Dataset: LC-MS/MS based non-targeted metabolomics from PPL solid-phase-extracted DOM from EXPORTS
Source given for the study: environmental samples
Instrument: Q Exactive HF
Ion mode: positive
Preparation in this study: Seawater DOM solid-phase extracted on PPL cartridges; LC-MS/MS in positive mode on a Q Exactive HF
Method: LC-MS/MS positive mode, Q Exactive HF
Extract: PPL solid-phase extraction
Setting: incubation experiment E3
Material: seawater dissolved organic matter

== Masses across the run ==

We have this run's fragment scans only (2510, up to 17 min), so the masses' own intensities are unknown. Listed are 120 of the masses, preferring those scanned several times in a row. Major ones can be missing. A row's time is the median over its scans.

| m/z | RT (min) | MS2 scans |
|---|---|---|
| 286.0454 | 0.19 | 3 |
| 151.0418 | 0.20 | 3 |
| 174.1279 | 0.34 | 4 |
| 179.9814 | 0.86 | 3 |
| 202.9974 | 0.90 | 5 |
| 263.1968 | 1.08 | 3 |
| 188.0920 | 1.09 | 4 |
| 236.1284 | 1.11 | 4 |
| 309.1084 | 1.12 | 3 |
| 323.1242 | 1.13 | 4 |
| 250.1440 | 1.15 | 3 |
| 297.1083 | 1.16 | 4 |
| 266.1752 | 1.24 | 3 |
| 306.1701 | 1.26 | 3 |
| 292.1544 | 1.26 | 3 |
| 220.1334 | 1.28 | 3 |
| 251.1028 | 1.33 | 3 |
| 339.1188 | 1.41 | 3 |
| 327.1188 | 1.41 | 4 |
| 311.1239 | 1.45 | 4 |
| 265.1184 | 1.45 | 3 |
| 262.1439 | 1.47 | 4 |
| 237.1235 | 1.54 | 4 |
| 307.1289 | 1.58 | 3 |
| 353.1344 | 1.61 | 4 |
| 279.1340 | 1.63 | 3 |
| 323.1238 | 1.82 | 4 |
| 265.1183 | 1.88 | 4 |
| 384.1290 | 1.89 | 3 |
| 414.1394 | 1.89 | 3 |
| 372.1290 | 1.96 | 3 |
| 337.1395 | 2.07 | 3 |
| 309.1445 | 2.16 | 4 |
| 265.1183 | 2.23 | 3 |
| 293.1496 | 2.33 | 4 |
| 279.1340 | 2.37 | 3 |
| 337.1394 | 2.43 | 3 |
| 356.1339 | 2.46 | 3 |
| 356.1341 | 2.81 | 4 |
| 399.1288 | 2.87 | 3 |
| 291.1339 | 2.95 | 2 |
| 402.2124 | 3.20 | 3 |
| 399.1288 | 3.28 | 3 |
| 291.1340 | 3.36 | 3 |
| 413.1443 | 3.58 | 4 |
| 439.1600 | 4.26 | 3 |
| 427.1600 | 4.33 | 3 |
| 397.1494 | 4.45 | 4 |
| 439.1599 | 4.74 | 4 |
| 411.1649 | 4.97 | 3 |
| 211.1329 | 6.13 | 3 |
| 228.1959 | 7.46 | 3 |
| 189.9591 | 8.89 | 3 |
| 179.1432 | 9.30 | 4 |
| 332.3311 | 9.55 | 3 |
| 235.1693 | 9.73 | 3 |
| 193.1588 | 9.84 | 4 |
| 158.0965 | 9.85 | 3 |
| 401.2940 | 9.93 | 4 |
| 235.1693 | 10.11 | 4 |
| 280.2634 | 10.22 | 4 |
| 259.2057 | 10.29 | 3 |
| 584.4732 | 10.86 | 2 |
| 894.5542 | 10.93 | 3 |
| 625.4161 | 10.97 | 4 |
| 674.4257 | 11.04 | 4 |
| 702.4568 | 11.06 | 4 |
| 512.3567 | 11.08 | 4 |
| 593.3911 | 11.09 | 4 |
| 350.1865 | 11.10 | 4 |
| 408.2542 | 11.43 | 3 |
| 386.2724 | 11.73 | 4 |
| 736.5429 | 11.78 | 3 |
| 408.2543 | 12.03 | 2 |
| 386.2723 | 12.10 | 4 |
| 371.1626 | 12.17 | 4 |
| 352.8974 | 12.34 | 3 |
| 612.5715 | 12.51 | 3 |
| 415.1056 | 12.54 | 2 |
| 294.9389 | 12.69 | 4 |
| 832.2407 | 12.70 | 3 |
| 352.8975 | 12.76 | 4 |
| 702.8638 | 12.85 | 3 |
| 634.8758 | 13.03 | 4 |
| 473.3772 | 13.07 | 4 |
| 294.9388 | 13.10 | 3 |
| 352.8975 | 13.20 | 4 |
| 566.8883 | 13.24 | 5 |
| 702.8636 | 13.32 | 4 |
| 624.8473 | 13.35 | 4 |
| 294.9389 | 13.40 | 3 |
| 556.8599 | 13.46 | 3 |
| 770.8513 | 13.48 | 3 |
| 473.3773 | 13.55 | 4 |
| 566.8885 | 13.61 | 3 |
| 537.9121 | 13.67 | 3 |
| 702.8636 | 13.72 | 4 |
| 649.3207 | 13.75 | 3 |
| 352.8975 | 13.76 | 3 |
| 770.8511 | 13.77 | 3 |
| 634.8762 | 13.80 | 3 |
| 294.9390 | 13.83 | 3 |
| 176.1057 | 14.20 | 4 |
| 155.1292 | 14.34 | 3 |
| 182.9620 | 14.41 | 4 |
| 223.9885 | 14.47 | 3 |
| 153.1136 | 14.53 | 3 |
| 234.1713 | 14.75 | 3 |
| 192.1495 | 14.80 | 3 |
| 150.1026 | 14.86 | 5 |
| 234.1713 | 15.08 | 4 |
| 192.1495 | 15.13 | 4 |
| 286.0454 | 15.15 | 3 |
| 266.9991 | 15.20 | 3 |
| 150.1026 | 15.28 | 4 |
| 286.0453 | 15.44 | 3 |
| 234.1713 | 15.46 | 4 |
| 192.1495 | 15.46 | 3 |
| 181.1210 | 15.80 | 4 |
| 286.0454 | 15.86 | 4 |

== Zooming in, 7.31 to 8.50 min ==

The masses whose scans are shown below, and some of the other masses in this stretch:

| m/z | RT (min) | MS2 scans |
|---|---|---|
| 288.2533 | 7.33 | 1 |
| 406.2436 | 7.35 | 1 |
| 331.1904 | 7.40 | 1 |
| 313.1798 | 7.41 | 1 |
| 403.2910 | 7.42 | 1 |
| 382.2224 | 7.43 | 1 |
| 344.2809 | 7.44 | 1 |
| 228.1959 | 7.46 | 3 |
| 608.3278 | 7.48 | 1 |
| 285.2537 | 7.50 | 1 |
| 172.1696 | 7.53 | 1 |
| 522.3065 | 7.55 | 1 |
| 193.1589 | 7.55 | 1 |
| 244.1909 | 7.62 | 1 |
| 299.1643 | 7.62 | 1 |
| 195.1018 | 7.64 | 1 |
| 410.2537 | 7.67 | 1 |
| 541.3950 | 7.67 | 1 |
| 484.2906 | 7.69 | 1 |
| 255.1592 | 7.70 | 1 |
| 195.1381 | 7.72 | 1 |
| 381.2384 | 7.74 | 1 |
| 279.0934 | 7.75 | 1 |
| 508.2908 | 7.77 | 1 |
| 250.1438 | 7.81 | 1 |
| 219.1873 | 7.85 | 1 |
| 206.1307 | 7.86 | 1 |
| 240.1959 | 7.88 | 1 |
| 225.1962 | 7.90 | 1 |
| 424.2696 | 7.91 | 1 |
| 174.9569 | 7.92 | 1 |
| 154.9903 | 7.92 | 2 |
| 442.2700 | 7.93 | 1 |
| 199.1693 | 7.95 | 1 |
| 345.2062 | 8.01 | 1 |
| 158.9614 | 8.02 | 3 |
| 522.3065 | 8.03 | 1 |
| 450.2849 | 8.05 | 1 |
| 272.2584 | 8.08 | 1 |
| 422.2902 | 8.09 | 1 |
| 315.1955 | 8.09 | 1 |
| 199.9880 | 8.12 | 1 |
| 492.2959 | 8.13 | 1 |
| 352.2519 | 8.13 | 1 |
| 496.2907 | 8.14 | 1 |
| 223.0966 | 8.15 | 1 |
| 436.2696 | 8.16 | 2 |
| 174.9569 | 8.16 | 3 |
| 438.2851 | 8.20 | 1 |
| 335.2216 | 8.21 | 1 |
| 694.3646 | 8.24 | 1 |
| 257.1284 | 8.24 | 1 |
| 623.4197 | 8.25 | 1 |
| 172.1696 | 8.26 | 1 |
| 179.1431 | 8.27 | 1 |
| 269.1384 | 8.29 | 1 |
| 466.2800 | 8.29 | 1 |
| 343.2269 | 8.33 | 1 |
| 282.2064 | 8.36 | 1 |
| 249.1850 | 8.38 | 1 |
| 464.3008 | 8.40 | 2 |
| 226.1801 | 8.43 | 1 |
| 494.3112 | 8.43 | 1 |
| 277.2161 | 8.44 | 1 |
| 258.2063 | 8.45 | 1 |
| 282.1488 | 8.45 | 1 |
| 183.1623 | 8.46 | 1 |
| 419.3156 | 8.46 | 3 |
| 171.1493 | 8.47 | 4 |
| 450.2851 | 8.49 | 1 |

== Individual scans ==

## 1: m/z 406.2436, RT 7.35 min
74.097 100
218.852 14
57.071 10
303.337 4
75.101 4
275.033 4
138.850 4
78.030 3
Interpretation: Candidate ion formulas, none certain: C19H36NO8+ 0.23. By mass alone: 74.097 C4H12N+.

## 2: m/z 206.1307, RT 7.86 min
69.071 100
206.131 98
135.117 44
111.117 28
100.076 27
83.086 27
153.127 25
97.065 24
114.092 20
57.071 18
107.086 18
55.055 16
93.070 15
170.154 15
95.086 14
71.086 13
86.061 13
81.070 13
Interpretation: Mass differences fit HCl to 170.154. By mass alone: 135.117 C10H15+, 114.092 C6H12NO+, 111.117 C8H15+, 107.086 C8H11+, 100.076 C5H10NO+, 97.065 C6H9O+, 95.086 C7H11+, 93.070 C7H9+, 86.061 C4H8NO+, 83.086 C6H11+, 81.070 C6H9+, 71.086 C5H11+, 69.071 C5H9+.

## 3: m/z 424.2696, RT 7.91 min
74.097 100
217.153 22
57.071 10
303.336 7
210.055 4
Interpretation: Ion formula probably C23H38NO6+. Confidence 0.51.
Annotated peaks:
  210.055 C13H8NO2+
  74.097 C4H12N+
  57.071 C4H9+

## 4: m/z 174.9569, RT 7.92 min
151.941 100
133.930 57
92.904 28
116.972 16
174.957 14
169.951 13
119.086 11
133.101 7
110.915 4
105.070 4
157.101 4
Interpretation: Reads as inorganic or metal-containing ion. Confidence 0.80.

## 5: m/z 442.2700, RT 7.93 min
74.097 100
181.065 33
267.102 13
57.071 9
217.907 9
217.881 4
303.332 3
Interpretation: Candidate ion formulas, none certain: C25H36N3O4+ 0.82. If right, neutral C25H35N3O4, [M+H]+. If C25H36N3O4+: fragments: 267.102 C17H15O3+, 181.065 C13H9O+, 74.097 C4H12N+, 57.071 C4H9+.

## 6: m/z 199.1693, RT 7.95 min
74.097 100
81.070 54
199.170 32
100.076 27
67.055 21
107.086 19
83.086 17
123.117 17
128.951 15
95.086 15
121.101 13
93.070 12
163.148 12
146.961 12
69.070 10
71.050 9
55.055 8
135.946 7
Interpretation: Composition C12H23O2+; not identified further. Confidence 1.00.
Annotated peaks:
  199.170 C12H23O2+ (precursor)
  163.148 C12H19+ (loss of 2 H2O)
  123.117 C9H15+ (loss of C3H8O2)
  121.101 C9H13+
  107.086 C8H11+
  95.086 C7H11+ (loss of C5H12O2)
  93.070 C7H9+
  83.086 C6H11+ (loss of C6H12O2)
  81.070 C6H9+ (loss of C6H14O2)
  71.050 C4H7O+ (loss of C8H16O)
  69.070 C5H9+ (loss of C7H14O2)
  67.055 C5H7+ (loss of C7H16O2)
  55.055 C4H7+ (loss of C8H16O2)

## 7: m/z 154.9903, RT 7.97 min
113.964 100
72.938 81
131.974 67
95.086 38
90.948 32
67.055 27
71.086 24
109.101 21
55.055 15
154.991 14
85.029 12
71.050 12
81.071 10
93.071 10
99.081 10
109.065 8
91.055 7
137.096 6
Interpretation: Probably not a sample metabolite as such: iron adduct ion, FeC4H7N2O+. Confidence 0.95.

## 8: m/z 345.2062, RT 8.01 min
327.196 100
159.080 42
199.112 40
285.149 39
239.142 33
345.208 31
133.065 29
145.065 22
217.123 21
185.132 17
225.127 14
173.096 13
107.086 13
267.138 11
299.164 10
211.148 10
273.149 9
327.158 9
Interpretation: Ion C21H29O4+, likely [M+H]+ of C21H28O4; structure open. Confidence 0.72.
Possible structures for C21H28O4 [M+H]+ (probability):
  0.08 Methyl 15-hydroxy-7-oxodehydroabietate, COC(=O)C1(C)CCCC2(C)c3ccc(C(C)(C)O)cc3C(=O)CC12
  0.07 CC(C)c1cc2c(cc1C(=O)O)C1(C)CCCC(C)(C(=O)O)C1CC2
  0.04 CC12CCC3c4ccc(O)cc4CCC3C1C(CCC(=O)O)CC2O
  0.03 CCC(C)(O)c1ccc2c(c1)C(=O)CC1C(C)(C(=O)O)CCCC21C (in silico)
  0.78 none of these
Annotated peaks:
  345.208 C21H29O4+ (precursor)
  327.196 C21H27O3+ (loss of H2O)
  285.149 C18H21O3+ (loss of C3H8O)
  273.149 C17H21O3+ (loss of C4H8O)
  267.138 C18H19O2+
  217.123 C14H17O2+ (loss of C7H12O2)
  211.148 C16H19+ (loss of C5H10O4)
  199.112 C14H15O+ (loss of C7H14O3)
  185.132 C14H17+ (loss of C7H12O4)
  173.096 C12H13O+ (loss of C9H16O3)
  159.080 C11H11O+ (loss of C10H18O3)
  145.065 C10H9O+
  133.065 C9H9O+
  107.086 C8H11+

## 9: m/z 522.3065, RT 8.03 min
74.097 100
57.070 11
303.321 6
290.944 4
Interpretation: Ion formula probably C28H44NO8+. Confidence 0.53.
Annotated peaks:
  74.097 C4H12N+
  57.070 C4H9+

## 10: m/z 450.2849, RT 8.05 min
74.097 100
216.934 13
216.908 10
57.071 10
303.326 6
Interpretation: Ion formula probably C25H40NO6+. A better scan would help confirm this. Confidence 0.70.
Annotated peaks:
  74.097 C4H12N+
  57.071 C4H9+

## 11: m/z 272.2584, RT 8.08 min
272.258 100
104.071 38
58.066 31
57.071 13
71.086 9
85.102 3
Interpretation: [M+H]+ of C16H33NO2; probably 2-(Dodecyldimethylammonio)acetate, CCCCCCCCCCCC[N+](C)(C)CC(=O)[O-] or a near isomer. Confidence 0.82. Likely class: Carboxylic acids and derivatives.
Annotated peaks:
  272.258 C16H34NO2+ (precursor)
  104.071 C4H10NO2+ (loss of C12H24)
  85.102 C6H13+ (loss of C10H21NO2)
  71.086 C5H11+
  58.066 C3H8N+
  57.071 C4H9+

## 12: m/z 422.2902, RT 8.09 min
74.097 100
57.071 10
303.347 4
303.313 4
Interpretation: Ion formula probably C24H40NO5+. A better scan would help confirm this. Confidence 0.87.
Annotated peaks:
  74.097 C4H12N+
  57.071 C4H9+

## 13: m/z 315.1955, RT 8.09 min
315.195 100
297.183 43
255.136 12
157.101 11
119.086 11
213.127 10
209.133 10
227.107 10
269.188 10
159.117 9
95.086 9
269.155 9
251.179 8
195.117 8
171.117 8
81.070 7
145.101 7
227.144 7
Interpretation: Composition C20H27O3+; not identified further. Confidence 0.99.
Annotated peaks:
  315.195 C20H27O3+ (precursor)
  269.155 C18H21O2+ (loss of C2H6O)
  227.144 C16H19O+ (loss of C4H8O2)
  227.107 C15H15O2+ (loss of C5H12O)
  213.127 C15H17O+ (loss of C5H10O2)
  209.133 C16H17+ (loss of C4H10O3)
  195.117 C15H15+ (loss of C5H12O3)
  171.117 C13H15+ (loss of C7H12O3)
  159.117 C12H15+ (loss of C8H12O3)
  157.101 C12H13+ (loss of C8H14O3)
  145.101 C11H13+ (loss of C9H14O3)
  119.086 C9H11+ (loss of C11H16O3)
  95.086 C7H11+
  81.070 C6H9+

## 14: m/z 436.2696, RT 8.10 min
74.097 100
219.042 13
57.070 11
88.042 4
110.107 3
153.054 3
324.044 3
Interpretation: Ion formula probably C24H38NO6+. A better scan would help confirm this. Confidence 0.72.
Annotated peaks:
  74.097 C4H12N+
  57.070 C4H9+

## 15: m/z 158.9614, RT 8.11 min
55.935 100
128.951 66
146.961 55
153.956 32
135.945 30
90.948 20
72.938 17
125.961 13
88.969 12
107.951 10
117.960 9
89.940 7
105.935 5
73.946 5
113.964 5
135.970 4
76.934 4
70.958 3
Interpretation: Reads as salt cluster ion. Confidence 0.80.

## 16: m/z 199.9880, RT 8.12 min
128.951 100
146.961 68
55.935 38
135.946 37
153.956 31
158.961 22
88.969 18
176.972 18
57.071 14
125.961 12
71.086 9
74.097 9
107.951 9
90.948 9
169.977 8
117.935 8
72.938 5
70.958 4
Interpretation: Reads as inorganic or metal-containing ion. Confidence 0.80.

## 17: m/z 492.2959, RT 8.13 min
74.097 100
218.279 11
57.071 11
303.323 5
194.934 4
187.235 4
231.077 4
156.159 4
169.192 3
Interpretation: Candidate ion formulas, none certain: C27H42NO7+ 0.41. By mass alone: 74.097 C4H12N+, 57.071 C4H9+.

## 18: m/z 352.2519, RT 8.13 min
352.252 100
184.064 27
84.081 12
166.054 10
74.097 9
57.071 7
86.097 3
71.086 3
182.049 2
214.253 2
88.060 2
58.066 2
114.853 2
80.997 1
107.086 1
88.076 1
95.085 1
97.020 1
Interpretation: Composition C17H38NO4S+; not identified further. Confidence 0.99.
Annotated peaks:
  352.252 C17H38NO4S+ (precursor)
  214.253 C14H32N+ (loss of C3H6O4S)
  184.064 C5H14NO4S+ (loss of C12H24)
  182.049 C5H12NO4S+ (loss of C12H26)
  166.054 C5H12NO3S+ (loss of C12H26O)
  107.086 C8H11+
  95.085 C7H11+
  88.076 C4H10NO+
  86.097 C5H12N+
  84.081 C5H10N+
  80.997 C4HO2+
  74.097 C4H12N+
  71.086 C5H11+
  58.066 C3H8N+
  57.071 C4H9+

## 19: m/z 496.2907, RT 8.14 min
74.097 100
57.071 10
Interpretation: Candidate ion formulas, none certain: C26H42NO8+ 0.58. If C26H42NO8+: peaks explained: 74.097 C4H12N+, 57.071 C4H9+.

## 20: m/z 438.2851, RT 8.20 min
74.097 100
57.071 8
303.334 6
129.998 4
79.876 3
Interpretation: Ion formula probably C24H40NO6+. A better scan would help confirm this. Confidence 0.74.
Annotated peaks:
  74.097 C4H12N+
  57.071 C4H9+

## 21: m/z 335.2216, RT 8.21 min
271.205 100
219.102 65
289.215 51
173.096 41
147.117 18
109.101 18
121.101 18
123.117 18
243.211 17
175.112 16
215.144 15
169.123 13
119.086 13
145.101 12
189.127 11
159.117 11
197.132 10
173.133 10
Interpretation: Ion C20H31O4+, likely [M+H]+ of C20H30O4; structure open. Confidence 0.87.
Annotated peaks:
  243.211 C18H27+ (loss of C2H4O4)
  219.102 C13H15O3+ (loss of C7H16O)
  215.144 C15H19O+ (loss of C5H12O3)
  189.127 C13H17O+ (loss of C7H14O3)
  175.112 C12H15O+ (loss of C8H16O3)
  173.133 C13H17+ (loss of C7H14O4)
  173.096 C12H13O+ (loss of C8H18O3)
  169.123 C10H17O2+ (loss of C10H14O2)
  159.117 C12H15+ (loss of C8H16O4)
  147.117 C11H15+ (loss of C9H16O4)
  145.101 C11H13+ (loss of C9H18O4)
  123.117 C9H15+
  121.101 C9H13+
  119.086 C9H11+
  109.101 C8H13+

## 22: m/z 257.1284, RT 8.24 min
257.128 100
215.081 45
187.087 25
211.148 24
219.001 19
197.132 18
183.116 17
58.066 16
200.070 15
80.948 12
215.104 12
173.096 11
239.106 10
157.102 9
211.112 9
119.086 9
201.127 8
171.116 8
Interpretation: Mass differences fit C3H6 to 215.081. By mass alone: 173.096 C12H13O+, 157.102 C12H13+, 119.086 C9H11+, 58.066 C3H8N+.

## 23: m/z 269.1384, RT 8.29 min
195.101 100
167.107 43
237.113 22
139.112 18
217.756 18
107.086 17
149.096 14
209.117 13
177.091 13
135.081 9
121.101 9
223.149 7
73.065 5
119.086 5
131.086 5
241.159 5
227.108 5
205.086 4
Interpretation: Ion C14H21O5+, likely [M+H]+ of C14H20O5; structure open. Confidence 0.85.
Possible structures for C14H20O5 [M+H]+ (probability):
  0.16 COC(=O)CCc1oc(CCC(=O)OC)c(C)c1C
  0.06 COC(=O)CC1C2(C)CCCC1(C(=O)OC)CC2=O
  0.78 none of these
Annotated peaks:
  237.113 C13H17O4+ (loss of CH4O)
  209.117 C12H17O3+ (loss of C2H4O2)
  205.086 C12H13O3+
  195.101 C11H15O3+ (loss of C3H6O2)
  177.091 C11H13O2+ (loss of C3H8O3)
  167.107 C10H15O2+ (loss of C4H6O3)
  149.096 C10H13O+ (loss of C4H8O4)
  139.112 C9H15O+ (loss of C5H6O4)
  135.081 C9H11O+ (loss of C5H10O4)
  131.086 C10H11+ (loss of C4H10O5)
  121.101 C9H13+ (loss of C5H8O5)
  119.086 C9H11+ (loss of C5H10O5)
  107.086 C8H11+ (loss of C6H10O5)
  73.065 C4H9O+ (loss of C10H12O4)

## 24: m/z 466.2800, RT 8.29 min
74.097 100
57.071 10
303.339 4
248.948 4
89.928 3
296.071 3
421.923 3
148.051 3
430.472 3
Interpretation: Candidate ion formulas, none certain: C25H40NO7+ 0.27. By mass alone: 74.097 C4H12N+.

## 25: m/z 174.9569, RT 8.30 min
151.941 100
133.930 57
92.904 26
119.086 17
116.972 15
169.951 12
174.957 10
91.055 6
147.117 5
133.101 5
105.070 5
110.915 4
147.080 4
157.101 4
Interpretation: Reads as inorganic or metal-containing ion. Confidence 0.80.

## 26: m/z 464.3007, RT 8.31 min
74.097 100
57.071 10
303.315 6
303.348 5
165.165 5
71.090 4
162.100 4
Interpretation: Ion formula probably C26H42NO6+. A better scan would help confirm this. Confidence 0.83.
Annotated peaks:
  165.165 C12H21+
  74.097 C4H12N+
  57.071 C4H9+

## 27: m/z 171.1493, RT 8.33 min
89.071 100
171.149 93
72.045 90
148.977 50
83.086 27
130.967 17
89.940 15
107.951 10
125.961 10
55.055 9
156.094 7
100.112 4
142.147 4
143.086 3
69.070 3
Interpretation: Ion C9H19N2O+, likely [M+H]+ of C9H18N2O; structure open. Confidence 0.88.
Possible structures for C9H18N2O [M+H]+ (probability):
  0.49 3-Cyclohexyl-1,1-dimethylurea, CN(C)C(=O)NC1CCCCC1
  0.51 none of these
Annotated peaks:
  171.149 C9H19N2O+ (precursor)
  100.112 C6H14N+ (loss of C3H5NO)
  89.071 C3H9N2O+ (loss of C6H10)
  83.086 C6H11+ (loss of C3H8N2O)
  72.045 C3H6NO+ (loss of C6H13N)
  55.055 C4H7+ (loss of C5H12N2O)

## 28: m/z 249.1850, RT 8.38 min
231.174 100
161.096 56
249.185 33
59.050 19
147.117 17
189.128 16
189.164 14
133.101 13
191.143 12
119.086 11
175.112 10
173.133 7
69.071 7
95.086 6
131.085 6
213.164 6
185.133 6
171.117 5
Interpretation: Ion C16H25O2+, likely [M+H]+ of C16H24O2; structure open. Confidence 0.77.
Annotated peaks:
  249.185 C16H25O2+ (precursor)
  231.174 C16H23O+ (loss of H2O)
  213.164 C16H21+ (loss of 2 H2O)
  191.143 C13H19O+ (loss of C3H6O)
  189.164 C14H21+ (loss of C2H4O2)
  189.128 C13H17O+ (loss of C3H8O)
  185.133 C14H17+
  175.112 C12H15O+ (loss of C4H10O)
  173.133 C13H17+ (loss of C3H8O2)
  171.117 C13H15+
  161.096 C11H13O+ (loss of C5H12O)
  147.117 C11H15+ (loss of C5H10O2)
  133.101 C10H13+ (loss of C6H12O2)
  131.085 C10H11+ (loss of C6H14O2)
  119.086 C9H11+ (loss of C7H14O2)
  95.086 C7H11+ (loss of C9H14O2)
  69.071 C5H9+ (loss of C11H16O2)
  59.050 C3H7O+ (loss of C13H18O)

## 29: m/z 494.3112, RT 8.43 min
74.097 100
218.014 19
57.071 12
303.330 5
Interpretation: Ion formula probably C27H44NO7+. This ion alone may not settle the call. Confidence 0.73.
Annotated peaks:
  74.097 C4H12N+
  57.071 C4H9+

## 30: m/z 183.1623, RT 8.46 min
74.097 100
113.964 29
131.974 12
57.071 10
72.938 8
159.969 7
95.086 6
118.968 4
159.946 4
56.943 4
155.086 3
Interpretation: By mass alone: 74.097 C4H12N+.

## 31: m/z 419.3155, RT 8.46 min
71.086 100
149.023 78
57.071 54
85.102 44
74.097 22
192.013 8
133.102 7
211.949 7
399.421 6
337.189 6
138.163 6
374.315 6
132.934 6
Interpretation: Ion C26H43O4+, likely [M+H]+ of C26H42O4; structure open. Confidence 0.95. Likely class: Benzene and substituted derivatives.
Annotated peaks:
  149.023 C8H5O3+
  133.102 C10H13+
  85.102 C6H13+
  71.086 C5H11+
  57.071 C4H9+

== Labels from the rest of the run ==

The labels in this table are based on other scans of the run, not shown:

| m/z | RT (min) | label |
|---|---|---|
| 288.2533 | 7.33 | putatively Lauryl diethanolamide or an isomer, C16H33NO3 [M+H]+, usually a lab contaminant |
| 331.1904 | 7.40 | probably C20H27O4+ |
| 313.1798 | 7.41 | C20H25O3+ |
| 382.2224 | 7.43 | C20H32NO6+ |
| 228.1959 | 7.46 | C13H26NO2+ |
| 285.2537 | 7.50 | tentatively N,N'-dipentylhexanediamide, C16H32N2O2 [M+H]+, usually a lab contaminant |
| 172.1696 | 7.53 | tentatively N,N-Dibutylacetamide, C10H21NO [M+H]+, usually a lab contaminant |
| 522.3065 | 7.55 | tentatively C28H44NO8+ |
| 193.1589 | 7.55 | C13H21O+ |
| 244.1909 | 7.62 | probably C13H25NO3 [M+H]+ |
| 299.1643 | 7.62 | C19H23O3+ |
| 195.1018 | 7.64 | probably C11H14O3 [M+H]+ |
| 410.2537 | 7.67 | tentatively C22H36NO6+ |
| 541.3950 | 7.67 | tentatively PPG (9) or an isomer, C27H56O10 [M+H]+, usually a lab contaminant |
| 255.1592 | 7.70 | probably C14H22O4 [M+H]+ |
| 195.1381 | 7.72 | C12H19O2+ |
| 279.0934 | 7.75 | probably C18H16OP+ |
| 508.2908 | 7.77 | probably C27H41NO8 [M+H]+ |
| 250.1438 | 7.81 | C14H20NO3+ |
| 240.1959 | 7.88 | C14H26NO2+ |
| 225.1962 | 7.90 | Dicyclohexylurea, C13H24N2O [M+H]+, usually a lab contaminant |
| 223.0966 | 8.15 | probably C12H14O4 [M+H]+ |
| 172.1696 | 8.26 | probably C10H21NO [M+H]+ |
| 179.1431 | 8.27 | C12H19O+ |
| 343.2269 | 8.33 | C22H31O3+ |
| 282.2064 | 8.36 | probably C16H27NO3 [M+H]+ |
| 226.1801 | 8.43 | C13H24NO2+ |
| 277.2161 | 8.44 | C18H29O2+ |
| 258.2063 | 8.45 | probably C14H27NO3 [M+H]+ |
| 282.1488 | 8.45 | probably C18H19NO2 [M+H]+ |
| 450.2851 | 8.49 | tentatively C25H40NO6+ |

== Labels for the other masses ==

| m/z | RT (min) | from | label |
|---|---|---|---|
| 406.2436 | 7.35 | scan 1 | unassigned |
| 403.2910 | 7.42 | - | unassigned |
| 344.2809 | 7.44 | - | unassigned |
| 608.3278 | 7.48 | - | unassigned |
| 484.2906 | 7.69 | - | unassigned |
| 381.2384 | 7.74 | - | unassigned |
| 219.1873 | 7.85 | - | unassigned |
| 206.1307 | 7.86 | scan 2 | unassigned |
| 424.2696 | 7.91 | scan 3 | tentatively C23H38NO6+ |
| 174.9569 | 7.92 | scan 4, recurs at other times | probably an inorganic or metal-containing ion (perhaps background, or a peak's tail) |
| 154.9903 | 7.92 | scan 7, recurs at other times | probably an iron adduct ion (perhaps background, or a peak's tail) |
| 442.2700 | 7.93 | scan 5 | unassigned |
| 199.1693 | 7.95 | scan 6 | C12H23O2+ |
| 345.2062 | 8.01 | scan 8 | probably C21H28O4 [M+H]+ |
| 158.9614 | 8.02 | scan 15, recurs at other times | probably a salt cluster ion (perhaps background, or a peak's tail) |
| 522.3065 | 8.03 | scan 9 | tentatively C28H44NO8+ |
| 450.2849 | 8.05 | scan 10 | tentatively C25H40NO6+ |
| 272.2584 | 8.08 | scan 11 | likely 2-(Dodecyldimethylammonio)acetate or an isomer, C16H33NO2 [M+H]+, usually a lab contaminant |
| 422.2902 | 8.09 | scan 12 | tentatively C24H40NO5+ |
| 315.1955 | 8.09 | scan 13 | C20H27O3+ |
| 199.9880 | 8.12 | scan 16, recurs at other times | probably an inorganic or metal-containing ion (perhaps background, or a peak's tail) |
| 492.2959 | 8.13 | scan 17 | unassigned |
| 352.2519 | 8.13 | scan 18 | C17H38NO4S+ |
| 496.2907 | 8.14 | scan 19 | unassigned |
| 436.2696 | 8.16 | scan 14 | tentatively C24H38NO6+ |
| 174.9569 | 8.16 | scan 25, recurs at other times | probably an inorganic or metal-containing ion (perhaps background, or a peak's tail) |
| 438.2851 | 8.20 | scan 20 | tentatively C24H40NO6+ |
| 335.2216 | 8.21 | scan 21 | probably C20H30O4 [M+H]+ |
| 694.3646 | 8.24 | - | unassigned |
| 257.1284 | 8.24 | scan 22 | unassigned |
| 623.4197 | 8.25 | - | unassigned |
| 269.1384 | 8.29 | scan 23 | probably C14H20O5 [M+H]+ |
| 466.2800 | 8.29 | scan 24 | unassigned |
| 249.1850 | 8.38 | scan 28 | probably C16H24O2 [M+H]+ |
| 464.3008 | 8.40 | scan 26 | tentatively C26H42NO6+ |
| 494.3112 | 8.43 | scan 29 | tentatively C27H44NO7+ |
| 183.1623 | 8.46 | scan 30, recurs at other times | unassigned (perhaps background, or a peak's tail) |
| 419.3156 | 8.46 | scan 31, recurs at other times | probably C26H42O4 [M+H]+ (perhaps background, or a peak's tail) |
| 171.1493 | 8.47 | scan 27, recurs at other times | probably C9H18N2O [M+H]+ (perhaps background, or a peak's tail) |